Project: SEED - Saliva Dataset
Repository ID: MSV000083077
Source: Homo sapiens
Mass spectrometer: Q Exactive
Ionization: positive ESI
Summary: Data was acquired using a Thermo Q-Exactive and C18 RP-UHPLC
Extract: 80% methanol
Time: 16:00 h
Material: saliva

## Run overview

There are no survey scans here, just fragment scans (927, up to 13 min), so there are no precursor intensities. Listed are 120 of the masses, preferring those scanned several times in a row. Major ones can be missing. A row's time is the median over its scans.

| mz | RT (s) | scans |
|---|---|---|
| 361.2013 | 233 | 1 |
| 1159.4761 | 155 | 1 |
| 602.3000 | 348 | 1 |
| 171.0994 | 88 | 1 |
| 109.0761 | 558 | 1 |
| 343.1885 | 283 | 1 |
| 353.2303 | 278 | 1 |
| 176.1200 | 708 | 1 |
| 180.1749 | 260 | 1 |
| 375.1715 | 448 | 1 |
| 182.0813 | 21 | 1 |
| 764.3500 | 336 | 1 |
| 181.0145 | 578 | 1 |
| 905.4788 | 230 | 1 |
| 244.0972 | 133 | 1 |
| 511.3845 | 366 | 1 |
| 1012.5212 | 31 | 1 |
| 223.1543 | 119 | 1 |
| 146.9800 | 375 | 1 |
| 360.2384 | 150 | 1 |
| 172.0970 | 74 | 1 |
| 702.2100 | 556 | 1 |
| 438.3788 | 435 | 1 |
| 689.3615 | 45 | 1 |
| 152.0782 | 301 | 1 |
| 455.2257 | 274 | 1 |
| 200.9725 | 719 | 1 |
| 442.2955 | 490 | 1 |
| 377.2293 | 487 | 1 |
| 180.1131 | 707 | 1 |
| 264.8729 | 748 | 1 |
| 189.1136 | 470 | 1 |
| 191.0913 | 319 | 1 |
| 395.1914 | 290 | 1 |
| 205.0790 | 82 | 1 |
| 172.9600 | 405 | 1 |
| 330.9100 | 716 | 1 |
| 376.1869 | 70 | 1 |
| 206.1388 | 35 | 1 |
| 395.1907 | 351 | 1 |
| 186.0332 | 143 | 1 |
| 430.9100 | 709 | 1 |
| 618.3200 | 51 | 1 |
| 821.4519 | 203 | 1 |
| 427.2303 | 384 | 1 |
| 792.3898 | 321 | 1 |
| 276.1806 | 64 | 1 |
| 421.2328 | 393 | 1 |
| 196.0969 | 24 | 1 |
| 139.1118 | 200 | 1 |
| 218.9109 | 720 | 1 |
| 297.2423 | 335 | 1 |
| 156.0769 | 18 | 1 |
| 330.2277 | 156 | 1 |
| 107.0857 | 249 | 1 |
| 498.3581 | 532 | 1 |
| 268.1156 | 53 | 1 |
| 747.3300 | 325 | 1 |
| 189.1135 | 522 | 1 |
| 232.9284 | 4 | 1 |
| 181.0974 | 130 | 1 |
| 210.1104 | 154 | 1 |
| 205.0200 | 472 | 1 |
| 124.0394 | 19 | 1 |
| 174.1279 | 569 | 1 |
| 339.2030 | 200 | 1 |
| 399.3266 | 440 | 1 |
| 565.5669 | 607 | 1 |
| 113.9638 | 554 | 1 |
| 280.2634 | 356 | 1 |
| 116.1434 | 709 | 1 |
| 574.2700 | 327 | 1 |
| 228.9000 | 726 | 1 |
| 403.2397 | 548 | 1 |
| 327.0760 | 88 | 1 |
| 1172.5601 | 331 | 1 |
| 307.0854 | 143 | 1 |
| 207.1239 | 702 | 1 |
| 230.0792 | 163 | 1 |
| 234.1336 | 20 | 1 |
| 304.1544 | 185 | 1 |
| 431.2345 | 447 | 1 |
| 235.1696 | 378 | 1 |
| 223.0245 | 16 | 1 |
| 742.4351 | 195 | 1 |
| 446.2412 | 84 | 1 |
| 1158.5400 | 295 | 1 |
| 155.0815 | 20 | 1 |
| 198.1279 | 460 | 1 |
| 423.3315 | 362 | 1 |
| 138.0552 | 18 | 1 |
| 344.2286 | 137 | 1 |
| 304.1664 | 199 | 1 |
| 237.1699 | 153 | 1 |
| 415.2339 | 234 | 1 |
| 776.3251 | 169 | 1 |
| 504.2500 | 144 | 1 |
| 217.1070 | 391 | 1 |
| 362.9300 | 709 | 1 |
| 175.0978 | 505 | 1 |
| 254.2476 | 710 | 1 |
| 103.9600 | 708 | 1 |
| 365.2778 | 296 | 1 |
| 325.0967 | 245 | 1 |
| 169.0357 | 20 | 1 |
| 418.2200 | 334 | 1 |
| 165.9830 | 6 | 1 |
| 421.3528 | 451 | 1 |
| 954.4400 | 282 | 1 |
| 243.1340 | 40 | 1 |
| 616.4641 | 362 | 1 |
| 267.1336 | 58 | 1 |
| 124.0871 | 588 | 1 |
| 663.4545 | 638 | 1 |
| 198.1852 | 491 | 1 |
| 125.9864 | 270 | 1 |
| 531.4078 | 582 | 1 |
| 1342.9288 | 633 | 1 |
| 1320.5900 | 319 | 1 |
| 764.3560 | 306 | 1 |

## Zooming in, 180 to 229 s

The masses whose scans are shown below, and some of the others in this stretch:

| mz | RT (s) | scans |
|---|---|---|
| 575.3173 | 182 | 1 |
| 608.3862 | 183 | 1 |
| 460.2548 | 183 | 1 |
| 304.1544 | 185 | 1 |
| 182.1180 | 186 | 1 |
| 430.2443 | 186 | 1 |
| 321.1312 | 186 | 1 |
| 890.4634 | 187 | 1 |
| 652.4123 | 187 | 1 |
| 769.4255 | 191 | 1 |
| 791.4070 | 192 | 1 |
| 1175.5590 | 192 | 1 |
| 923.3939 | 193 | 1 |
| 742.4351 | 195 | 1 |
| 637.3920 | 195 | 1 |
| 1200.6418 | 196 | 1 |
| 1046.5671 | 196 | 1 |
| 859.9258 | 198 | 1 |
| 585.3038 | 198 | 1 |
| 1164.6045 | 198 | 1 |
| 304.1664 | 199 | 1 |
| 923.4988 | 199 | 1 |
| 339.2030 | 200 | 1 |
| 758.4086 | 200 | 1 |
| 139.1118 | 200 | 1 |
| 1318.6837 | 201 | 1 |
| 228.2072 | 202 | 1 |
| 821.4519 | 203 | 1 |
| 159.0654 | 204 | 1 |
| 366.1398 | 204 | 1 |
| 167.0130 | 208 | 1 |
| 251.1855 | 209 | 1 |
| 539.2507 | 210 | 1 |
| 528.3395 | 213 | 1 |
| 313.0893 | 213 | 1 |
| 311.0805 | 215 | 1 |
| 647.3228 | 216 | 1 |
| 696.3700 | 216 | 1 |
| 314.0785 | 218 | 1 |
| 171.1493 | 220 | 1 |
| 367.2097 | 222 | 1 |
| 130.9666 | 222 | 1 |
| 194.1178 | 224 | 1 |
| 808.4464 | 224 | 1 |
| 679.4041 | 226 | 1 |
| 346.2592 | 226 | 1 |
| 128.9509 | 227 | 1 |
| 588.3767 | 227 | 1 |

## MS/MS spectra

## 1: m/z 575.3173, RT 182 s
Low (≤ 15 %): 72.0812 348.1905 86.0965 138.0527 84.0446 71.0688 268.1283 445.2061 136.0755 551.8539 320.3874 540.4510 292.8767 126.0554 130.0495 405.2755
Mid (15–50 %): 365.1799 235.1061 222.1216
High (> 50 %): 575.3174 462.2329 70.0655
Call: Tentatively CCC(C)C(NC(=O)C(N)CC(N)=O)C(=O)N1CCCC1C(=O)N1CCCC1C(=O)NC(CC(C)C)C(=O)O or a related isomer (C26H44N6O7, [M+Na]+). Another ion of the same compound would help confirm this. Estimated probability 0.52.
Peaks:
m/z 575.3174 C26H44N6NaO7+ (precursor)
m/z 462.2329 C20H33N5NaO6+
m/z 445.2061 C20H30N4NaO6+
m/z 348.1905 C16H27N3NaO4+
m/z 235.1061 C10H16N2NaO3+
m/z 222.1216 C9H17N3NaO2+
m/z 138.0527 C5H9NNaO2+
m/z 136.0755 C8H10NO+
m/z 130.0495 C5H8NO3+
m/z 126.0554 C6H8NO2+
m/z 86.0965 C5H12N+
m/z 84.0446 C4H6NO+
m/z 72.0812 C4H10N+
m/z 70.0655 C4H8N+

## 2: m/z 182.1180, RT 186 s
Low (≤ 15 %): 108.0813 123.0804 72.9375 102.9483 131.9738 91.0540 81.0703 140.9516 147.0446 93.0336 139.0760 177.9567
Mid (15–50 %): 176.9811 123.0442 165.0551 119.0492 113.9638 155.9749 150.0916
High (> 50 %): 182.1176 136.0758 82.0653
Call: Likely formula C10H15NO2 ([M+H]+, ion C10H16NO2+). Estimated probability 0.90.
Chance of each structure for C10H15NO2 [M+H]+:
Etilefrine, CCNCC(O)c1cccc(O)c1: 0.22
not listed: 0.78
Peaks:
m/z 182.1176 C10H16NO2+ (precursor)
m/z 150.0916 C9H12NO+ loss of CH4O
m/z 139.0760 C8H11O2+ loss of C2H5N
m/z 136.0758 C8H10NO+ loss of C2H6O
m/z 123.0804 C8H11O+ loss of C2H5NO
m/z 123.0442 C7H7O2+ loss of C3H9N
m/z 119.0492 C8H7O+
m/z 108.0813 C7H10N+ loss of C3H6O2
m/z 93.0336 C6H5O+ loss of C4H11NO
m/z 91.0540 C7H7+ loss of C3H9NO2
m/z 82.0653 C5H8N+
m/z 81.0703 C6H9+

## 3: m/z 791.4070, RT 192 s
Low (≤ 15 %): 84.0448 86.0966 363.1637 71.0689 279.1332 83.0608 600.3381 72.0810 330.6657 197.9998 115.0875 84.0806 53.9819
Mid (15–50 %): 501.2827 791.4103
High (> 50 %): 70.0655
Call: Likely formula C38H56N8O9 ([M+Na]+, ion C38H56N8NaO9+). Another ion of the same compound would help confirm this. Estimated probability 0.78.
Peaks:
m/z 791.4103 C38H56N8NaO9+ (precursor)
m/z 115.0875 C5H11N2O+
m/z 86.0966 C5H12N+
m/z 84.0806 C5H10N+
m/z 84.0448 C4H6NO+
m/z 83.0608 C4H7N2+
m/z 72.0810 C4H10N+
m/z 70.0655 C4H8N+

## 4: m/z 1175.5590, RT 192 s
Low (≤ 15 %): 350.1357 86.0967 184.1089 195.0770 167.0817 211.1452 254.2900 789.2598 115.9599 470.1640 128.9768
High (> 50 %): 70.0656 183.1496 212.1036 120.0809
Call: Small ions: 167.0817 C8H11N2O2+, 120.0809 C8H10N+, 86.0967 C5H12N+, 70.0656 C4H8N+. No confident formula. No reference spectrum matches.

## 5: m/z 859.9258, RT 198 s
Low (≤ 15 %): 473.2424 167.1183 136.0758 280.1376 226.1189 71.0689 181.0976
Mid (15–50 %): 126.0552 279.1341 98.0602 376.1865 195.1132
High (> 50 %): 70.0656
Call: Small ions: 167.1183 C9H15N2O+, 136.0758 C8H10NO+, 126.0552 C6H8NO2+, 98.0602 C5H8NO+, 70.0656 C4H8N+. No confident formula. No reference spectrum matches.

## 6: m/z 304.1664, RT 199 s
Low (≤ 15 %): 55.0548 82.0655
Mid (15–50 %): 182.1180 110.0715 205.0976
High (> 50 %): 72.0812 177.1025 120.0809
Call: Candidate ion formulas, none certain: C16H22N3O3+ 0.58. The first would be C16H21N3O3 as [M+H]+. If C16H22N3O3+: fragments: 205.0976 C11H13N2O2+, 182.1180 C10H16NO2+, 177.1025 C10H13N2O+, 120.0809 C8H10N+, 110.0715 C5H8N3+, 72.0812 C4H10N+, 55.0548 C4H7+. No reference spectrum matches.

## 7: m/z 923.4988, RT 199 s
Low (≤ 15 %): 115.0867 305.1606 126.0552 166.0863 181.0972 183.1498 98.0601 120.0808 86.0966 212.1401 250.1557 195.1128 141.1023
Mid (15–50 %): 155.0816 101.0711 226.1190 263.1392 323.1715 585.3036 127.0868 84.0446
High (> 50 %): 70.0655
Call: Likely formula C45H66N10O11 ([M+H]+, ion C45H67N10O11+). Estimated probability 0.86. Likely class: Polypeptides.
Peaks:
m/z 263.1392 C14H19N2O3+
m/z 250.1557 C13H20N3O2+
m/z 226.1190 C10H16N3O3+
m/z 212.1401 C10H18N3O2+
m/z 195.1128 C10H15N2O2+
m/z 183.1498 C10H19N2O+
m/z 181.0972 C9H13N2O2+
m/z 166.0863 C9H12NO2+
m/z 155.0816 C7H11N2O2+
m/z 141.1023 C7H13N2O+
m/z 127.0868 C6H11N2O+
m/z 126.0552 C6H8NO2+
m/z 120.0808 C8H10N+
m/z 115.0867 C5H11N2O+
m/z 101.0711 C4H9N2O+
m/z 98.0601 C5H8NO+
m/z 86.0966 C5H12N+
m/z 84.0446 C4H6NO+
m/z 70.0655 C4H8N+

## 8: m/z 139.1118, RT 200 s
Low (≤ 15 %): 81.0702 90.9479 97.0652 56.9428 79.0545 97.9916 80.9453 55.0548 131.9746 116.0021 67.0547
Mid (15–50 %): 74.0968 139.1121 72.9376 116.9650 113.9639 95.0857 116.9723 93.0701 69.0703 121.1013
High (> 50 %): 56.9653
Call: Composition C9H15O+; not identified further. Much of the strong signal is not assigned to this ion.

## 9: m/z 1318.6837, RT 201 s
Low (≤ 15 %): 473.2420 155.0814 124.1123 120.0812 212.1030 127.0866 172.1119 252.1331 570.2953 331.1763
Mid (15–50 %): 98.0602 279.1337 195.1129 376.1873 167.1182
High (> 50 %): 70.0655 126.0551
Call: Small ions: 167.1182 C9H15N2O+, 127.0866 C6H11N2O+, 126.0551 C6H8NO2+, 124.1123 C8H14N+, 120.0812 C8H10N+, 98.0602 C5H8NO+, 70.0655 C4H8N+. No confident formula. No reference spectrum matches.

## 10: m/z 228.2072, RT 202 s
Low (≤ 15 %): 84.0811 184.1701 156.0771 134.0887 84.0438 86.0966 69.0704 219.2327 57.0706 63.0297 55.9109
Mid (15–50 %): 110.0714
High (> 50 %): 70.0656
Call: Likely formula C12H25N3O ([M+H]+, ion C12H26N3O+). A better scan would help confirm this. Estimated probability 0.78.
Peaks:
m/z 184.1701 C11H22NO+ loss of CH4N2
m/z 110.0714 C5H8N3+
m/z 84.0811 C5H10N+
m/z 70.0656 C4H8N+

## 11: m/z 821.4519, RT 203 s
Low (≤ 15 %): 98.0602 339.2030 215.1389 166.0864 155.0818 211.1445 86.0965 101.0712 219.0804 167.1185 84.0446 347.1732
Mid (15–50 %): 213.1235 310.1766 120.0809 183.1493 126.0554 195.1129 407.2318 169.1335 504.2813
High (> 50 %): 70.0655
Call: Likely formula C42H60N8O9 ([M+H]+, ion C42H61N8O9+). Estimated probability 0.79.
Peaks:
m/z 504.2813 C25H38N5O6+
m/z 219.0804 C16H11O+
m/z 215.1389 C10H19N2O3+
m/z 213.1235 C10H17N2O3+
m/z 211.1445 C11H19N2O2+
m/z 195.1129 C10H15N2O2+
m/z 183.1493 C10H19N2O+
m/z 169.1335 C9H17N2O+
m/z 166.0864 C9H12NO2+
m/z 155.0818 C7H11N2O2+
m/z 126.0554 C6H8NO2+
m/z 120.0809 C8H10N+
m/z 101.0712 C4H9N2O+
m/z 98.0602 C5H8NO+
m/z 86.0965 C5H12N+
m/z 70.0655 C4H8N+

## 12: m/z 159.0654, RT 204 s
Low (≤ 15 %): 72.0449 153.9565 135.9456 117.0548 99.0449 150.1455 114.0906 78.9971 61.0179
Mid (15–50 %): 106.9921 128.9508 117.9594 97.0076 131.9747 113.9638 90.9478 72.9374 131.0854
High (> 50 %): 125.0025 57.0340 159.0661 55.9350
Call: Tentative composition C7H11O4+. A better scan would help confirm this.

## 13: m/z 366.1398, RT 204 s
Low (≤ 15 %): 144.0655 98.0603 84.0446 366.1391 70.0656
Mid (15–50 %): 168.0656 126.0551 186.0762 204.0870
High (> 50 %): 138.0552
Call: Tentatively Gal.beta.1-4GlcNAc, CC(=O)NC1C(O)OC(CO)C(OC2OC(CO)C(O)C(O)C2O)C1O or a related isomer (C14H25NO11, [M+H-H2O]+). Estimated probability 0.66.
Peaks:
m/z 366.1391 C14H24NO10+ (precursor)
m/z 204.0870 C8H14NO5+
m/z 186.0762 C8H12NO4+
m/z 168.0656 C8H10NO3+
m/z 144.0655 C6H10NO3+
m/z 138.0552 C7H8NO2+
m/z 126.0551 C6H8NO2+
m/z 98.0603 C5H8NO+
m/z 84.0446 C4H6NO+

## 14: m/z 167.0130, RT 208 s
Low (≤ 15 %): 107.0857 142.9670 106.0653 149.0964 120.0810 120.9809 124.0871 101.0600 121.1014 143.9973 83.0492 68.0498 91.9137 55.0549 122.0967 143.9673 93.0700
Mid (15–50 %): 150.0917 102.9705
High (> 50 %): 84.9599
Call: Likely calcium adduct ion: CaC5H7N2O2+. A better scan would help confirm this. Estimated probability 0.84.

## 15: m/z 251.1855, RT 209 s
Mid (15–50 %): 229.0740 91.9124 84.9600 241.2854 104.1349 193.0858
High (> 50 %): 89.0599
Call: Likely formula C12H26O5 ([M+H]+, ion C12H27O5+).

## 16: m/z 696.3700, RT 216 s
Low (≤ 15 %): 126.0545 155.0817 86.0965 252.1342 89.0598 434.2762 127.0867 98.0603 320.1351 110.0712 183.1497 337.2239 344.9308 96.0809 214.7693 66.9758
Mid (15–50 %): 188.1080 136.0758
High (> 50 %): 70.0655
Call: Likely formula C35H49N7O8 ([M+H]+, ion C35H50N7O8+). Estimated probability 0.88.
Peaks:
m/z 252.1342 C12H18N3O3+
m/z 188.1080 C12H14NO+
m/z 183.1497 C10H19N2O+
m/z 155.0817 C7H11N2O2+
m/z 136.0758 C8H10NO+
m/z 127.0867 C6H11N2O+
m/z 126.0545 C6H8NO2+
m/z 110.0712 C5H8N3+
m/z 98.0603 C5H8NO+
m/z 86.0965 C5H12N+
m/z 70.0655 C4H8N+

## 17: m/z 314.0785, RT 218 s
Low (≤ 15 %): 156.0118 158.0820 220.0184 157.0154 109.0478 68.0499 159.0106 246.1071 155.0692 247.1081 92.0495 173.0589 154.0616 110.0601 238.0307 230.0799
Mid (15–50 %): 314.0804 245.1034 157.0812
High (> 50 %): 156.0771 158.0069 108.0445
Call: Small ions: 158.0820 C7H12NO3+, 156.0771 C6H10N3O2+, 108.0445 C6H6NO+, 68.0499 C4H6N+. No confident formula. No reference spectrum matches.

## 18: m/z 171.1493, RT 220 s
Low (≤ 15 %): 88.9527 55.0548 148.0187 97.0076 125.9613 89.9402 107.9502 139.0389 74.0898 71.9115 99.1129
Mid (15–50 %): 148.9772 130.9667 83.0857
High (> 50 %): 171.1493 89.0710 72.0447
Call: [M+H]+ of C9H18N2O; best candidate, uncertain: 3-Cyclohexyl-1,1-dimethylurea, CN(C)C(=O)NC1CCCCC1. Estimated probability 0.59.
Chance of each structure for C9H18N2O [M+H]+:
3-Cyclohexyl-1,1-dimethylurea, CN(C)C(=O)NC1CCCCC1: 0.59
not listed: 0.41
Peaks:
m/z 171.1493 C9H19N2O+ (precursor)
m/z 89.0710 C3H9N2O+ loss of C6H10
m/z 83.0857 C6H11+ loss of C3H8N2O
m/z 72.0447 C3H6NO+ loss of C6H13N
m/z 55.0548 C4H7+

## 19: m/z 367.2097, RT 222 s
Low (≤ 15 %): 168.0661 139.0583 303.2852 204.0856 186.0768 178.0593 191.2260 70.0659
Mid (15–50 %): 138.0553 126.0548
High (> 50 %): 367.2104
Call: Small ions: 138.0553 C7H8NO2+, 70.0659 C4H8N+. No confident formula. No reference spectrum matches.

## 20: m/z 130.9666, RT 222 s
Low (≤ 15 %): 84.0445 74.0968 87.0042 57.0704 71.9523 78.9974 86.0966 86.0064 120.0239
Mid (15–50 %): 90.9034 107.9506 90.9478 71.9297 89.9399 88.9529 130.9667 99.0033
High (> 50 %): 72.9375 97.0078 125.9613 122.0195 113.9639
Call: Likely iron adduct ion: FeC2H5NO2+. Estimated probability 0.97.

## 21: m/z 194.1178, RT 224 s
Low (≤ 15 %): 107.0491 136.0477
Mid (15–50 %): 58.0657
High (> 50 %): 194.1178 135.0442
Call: [M]+ of C11H16NO2; best candidate, uncertain: (4-carboxyphenyl)methyl-trimethylazanium, C[N+](C)(C)Cc1ccc(C(=O)O)cc1. Estimated probability 0.58.
Chance of each structure for C11H16NO2 [M]+:
(4-carboxyphenyl)methyl-trimethylazanium, C[N+](C)(C)Cc1ccc(C(=O)O)cc1: 0.58
(3-carboxyphenyl)methyl-trimethylazanium, C[N+](C)(C)Cc1cccc(C(=O)O)c1: 0.06
not listed: 0.36
Peaks:
m/z 194.1178 C11H16NO2+ (precursor)
m/z 135.0442 C8H7O2+ loss of C3H9N
m/z 107.0491 C7H7O+ loss of C4H9NO
m/z 58.0657 C3H8N+

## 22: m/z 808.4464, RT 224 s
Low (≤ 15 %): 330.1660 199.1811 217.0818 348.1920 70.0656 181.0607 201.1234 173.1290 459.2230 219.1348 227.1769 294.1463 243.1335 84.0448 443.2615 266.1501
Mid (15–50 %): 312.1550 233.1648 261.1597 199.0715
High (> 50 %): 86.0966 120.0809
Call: Likely formula C38H61N7O12 ([M+H]+, ion C38H62N7O12+). Estimated probability 0.87.
Peaks:
m/z 348.1920 C18H26N3O4+
m/z 330.1660 C14H24N3O6+
m/z 312.1550 C14H22N3O5+
m/z 261.1597 C15H21N2O2+
m/z 233.1648 C14H21N2O+
m/z 217.0818 C8H13N2O5+
m/z 201.1234 C9H17N2O3+
m/z 199.1811 C11H23N2O+
m/z 199.0715 C8H11N2O4+
m/z 181.0607 C8H9N2O3+
m/z 173.1290 C8H17N2O2+
m/z 120.0809 C8H10N+
m/z 86.0966 C5H12N+
m/z 70.0656 C4H8N+

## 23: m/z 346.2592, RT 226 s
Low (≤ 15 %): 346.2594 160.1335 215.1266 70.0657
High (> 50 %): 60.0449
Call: Tentative composition C18H36NO5+. Estimated probability 0.77.
Peaks:
m/z 346.2594 C18H36NO5+ (precursor)
m/z 160.1335 C8H18NO2+
m/z 60.0449 C2H6NO+

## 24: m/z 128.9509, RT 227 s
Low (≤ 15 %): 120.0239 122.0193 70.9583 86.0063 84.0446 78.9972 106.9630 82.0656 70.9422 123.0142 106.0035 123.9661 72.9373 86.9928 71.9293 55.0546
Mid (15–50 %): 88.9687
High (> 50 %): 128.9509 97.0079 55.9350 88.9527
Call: Reads as inorganic or metal-containing ion. Estimated probability 0.80.

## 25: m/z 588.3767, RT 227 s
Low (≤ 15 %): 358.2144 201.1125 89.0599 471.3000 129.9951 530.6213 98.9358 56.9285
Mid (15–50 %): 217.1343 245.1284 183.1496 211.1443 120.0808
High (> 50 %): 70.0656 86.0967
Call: Tentatively CCC(C)C(NC(=O)C1CCCN1C(=O)C(N)Cc1ccccc1)C(=O)NC(CC(C)C)C(=O)NC(C(=O)O)C(C)C or a related isomer (C31H49N5O6, [M+H]+). Estimated probability 0.53.
Peaks:
m/z 245.1284 C14H17N2O2+
m/z 217.1343 C13H17N2O+
m/z 211.1443 C11H19N2O2+
m/z 201.1125 C10H17O4+
m/z 183.1496 C10H19N2O+
m/z 120.0808 C8H10N+
m/z 86.0967 C5H12N+
m/z 70.0656 C4H8N+

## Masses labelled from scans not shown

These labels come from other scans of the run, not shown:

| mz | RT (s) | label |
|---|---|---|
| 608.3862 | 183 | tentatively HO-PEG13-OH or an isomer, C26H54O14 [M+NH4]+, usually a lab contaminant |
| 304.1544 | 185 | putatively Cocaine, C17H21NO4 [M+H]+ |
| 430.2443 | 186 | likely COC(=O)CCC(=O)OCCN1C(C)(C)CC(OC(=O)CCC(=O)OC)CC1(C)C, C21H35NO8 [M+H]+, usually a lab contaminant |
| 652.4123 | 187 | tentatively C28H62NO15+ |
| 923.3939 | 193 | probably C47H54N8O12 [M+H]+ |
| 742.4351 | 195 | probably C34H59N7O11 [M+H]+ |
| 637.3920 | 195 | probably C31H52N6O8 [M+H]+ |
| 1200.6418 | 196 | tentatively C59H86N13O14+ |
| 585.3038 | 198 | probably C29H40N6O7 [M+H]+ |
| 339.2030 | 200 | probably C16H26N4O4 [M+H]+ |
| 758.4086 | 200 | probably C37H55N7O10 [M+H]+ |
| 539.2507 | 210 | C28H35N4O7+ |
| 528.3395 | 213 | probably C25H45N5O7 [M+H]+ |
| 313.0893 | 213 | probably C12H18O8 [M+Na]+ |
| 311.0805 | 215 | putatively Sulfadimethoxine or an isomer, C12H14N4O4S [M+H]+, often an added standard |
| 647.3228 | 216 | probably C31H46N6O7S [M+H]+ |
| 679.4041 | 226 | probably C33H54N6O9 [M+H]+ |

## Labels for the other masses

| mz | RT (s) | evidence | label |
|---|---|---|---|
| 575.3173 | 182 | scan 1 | tentatively CCC(C)C(NC(=O)C(N)CC(N)=O)C(=O)N1CCCC1C(=O)N1CCCC1C(=O)NC(CC(C)C)C(=O)O or an isomer, C26H44N6O7 [M+Na]+ |
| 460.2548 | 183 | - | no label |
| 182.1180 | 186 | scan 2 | probably C10H15NO2 [M+H]+ |
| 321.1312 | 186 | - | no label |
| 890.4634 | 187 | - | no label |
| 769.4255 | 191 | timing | probably [M+H]+ of the molecule that gives 791.4070 (C38H56N8O9) |
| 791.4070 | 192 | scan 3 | probably C38H56N8O9 [M+Na]+ |
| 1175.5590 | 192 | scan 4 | no label |
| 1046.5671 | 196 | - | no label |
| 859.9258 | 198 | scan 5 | no label |
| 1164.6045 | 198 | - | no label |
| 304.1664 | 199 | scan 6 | no label |
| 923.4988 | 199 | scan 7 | probably C45H66N10O11 [M+H]+ |
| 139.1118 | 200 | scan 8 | probably C9H15O+ (the spectrum may be mixed) |
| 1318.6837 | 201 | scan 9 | no label |
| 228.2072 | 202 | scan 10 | probably C12H25N3O [M+H]+ |
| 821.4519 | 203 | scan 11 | probably C42H60N8O9 [M+H]+ |
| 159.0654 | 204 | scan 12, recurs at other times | tentatively C7H11O4+ (perhaps background, or a peak's tail) |
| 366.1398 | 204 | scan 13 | tentatively Gal.beta.1-4GlcNAc or an isomer, C14H25NO11 [M+H-H2O]+ |
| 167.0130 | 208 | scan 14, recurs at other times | probably a calcium adduct ion (perhaps background, or a peak's tail) |
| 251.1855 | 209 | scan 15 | probably C12H26O5 [M+H]+ |
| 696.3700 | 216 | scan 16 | probably C35H49N7O8 [M+H]+ |
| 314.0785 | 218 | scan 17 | no label |
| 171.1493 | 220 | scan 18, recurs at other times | tentatively 3-Cyclohexyl-1,1-dimethylurea, C9H18N2O [M+H]+ (perhaps background, or a peak's tail) |
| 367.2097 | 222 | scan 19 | no label |
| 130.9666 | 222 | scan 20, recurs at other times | probably an iron adduct ion (perhaps background, or a peak's tail) |
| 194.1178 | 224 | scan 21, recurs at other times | tentatively (4-carboxyphenyl)methyl-trimethylazanium, C11H16NO2 [M]+, usually a lab contaminant (perhaps background, or a peak's tail) |
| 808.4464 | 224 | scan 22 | probably C38H61N7O12 [M+H]+ |
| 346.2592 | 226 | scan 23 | tentatively C18H36NO5+ |
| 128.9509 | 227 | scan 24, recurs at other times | probably an inorganic or metal-containing ion (perhaps background, or a peak's tail) |
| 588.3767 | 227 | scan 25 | tentatively CCC(C)C(NC(=O)C1CCCN1C(=O)C(N)Cc1ccccc1)C(=O)NC(CC(C)C)C(=O)NC(C(=O)O)C(C)C or an isomer, C31H49N5O6 [M+H]+ |

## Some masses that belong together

- At 192 s, 2 masses probably come from one molecule, C38H56N8O9: 791.4070 [M+Na]+ and 769.4255 [M+H]+.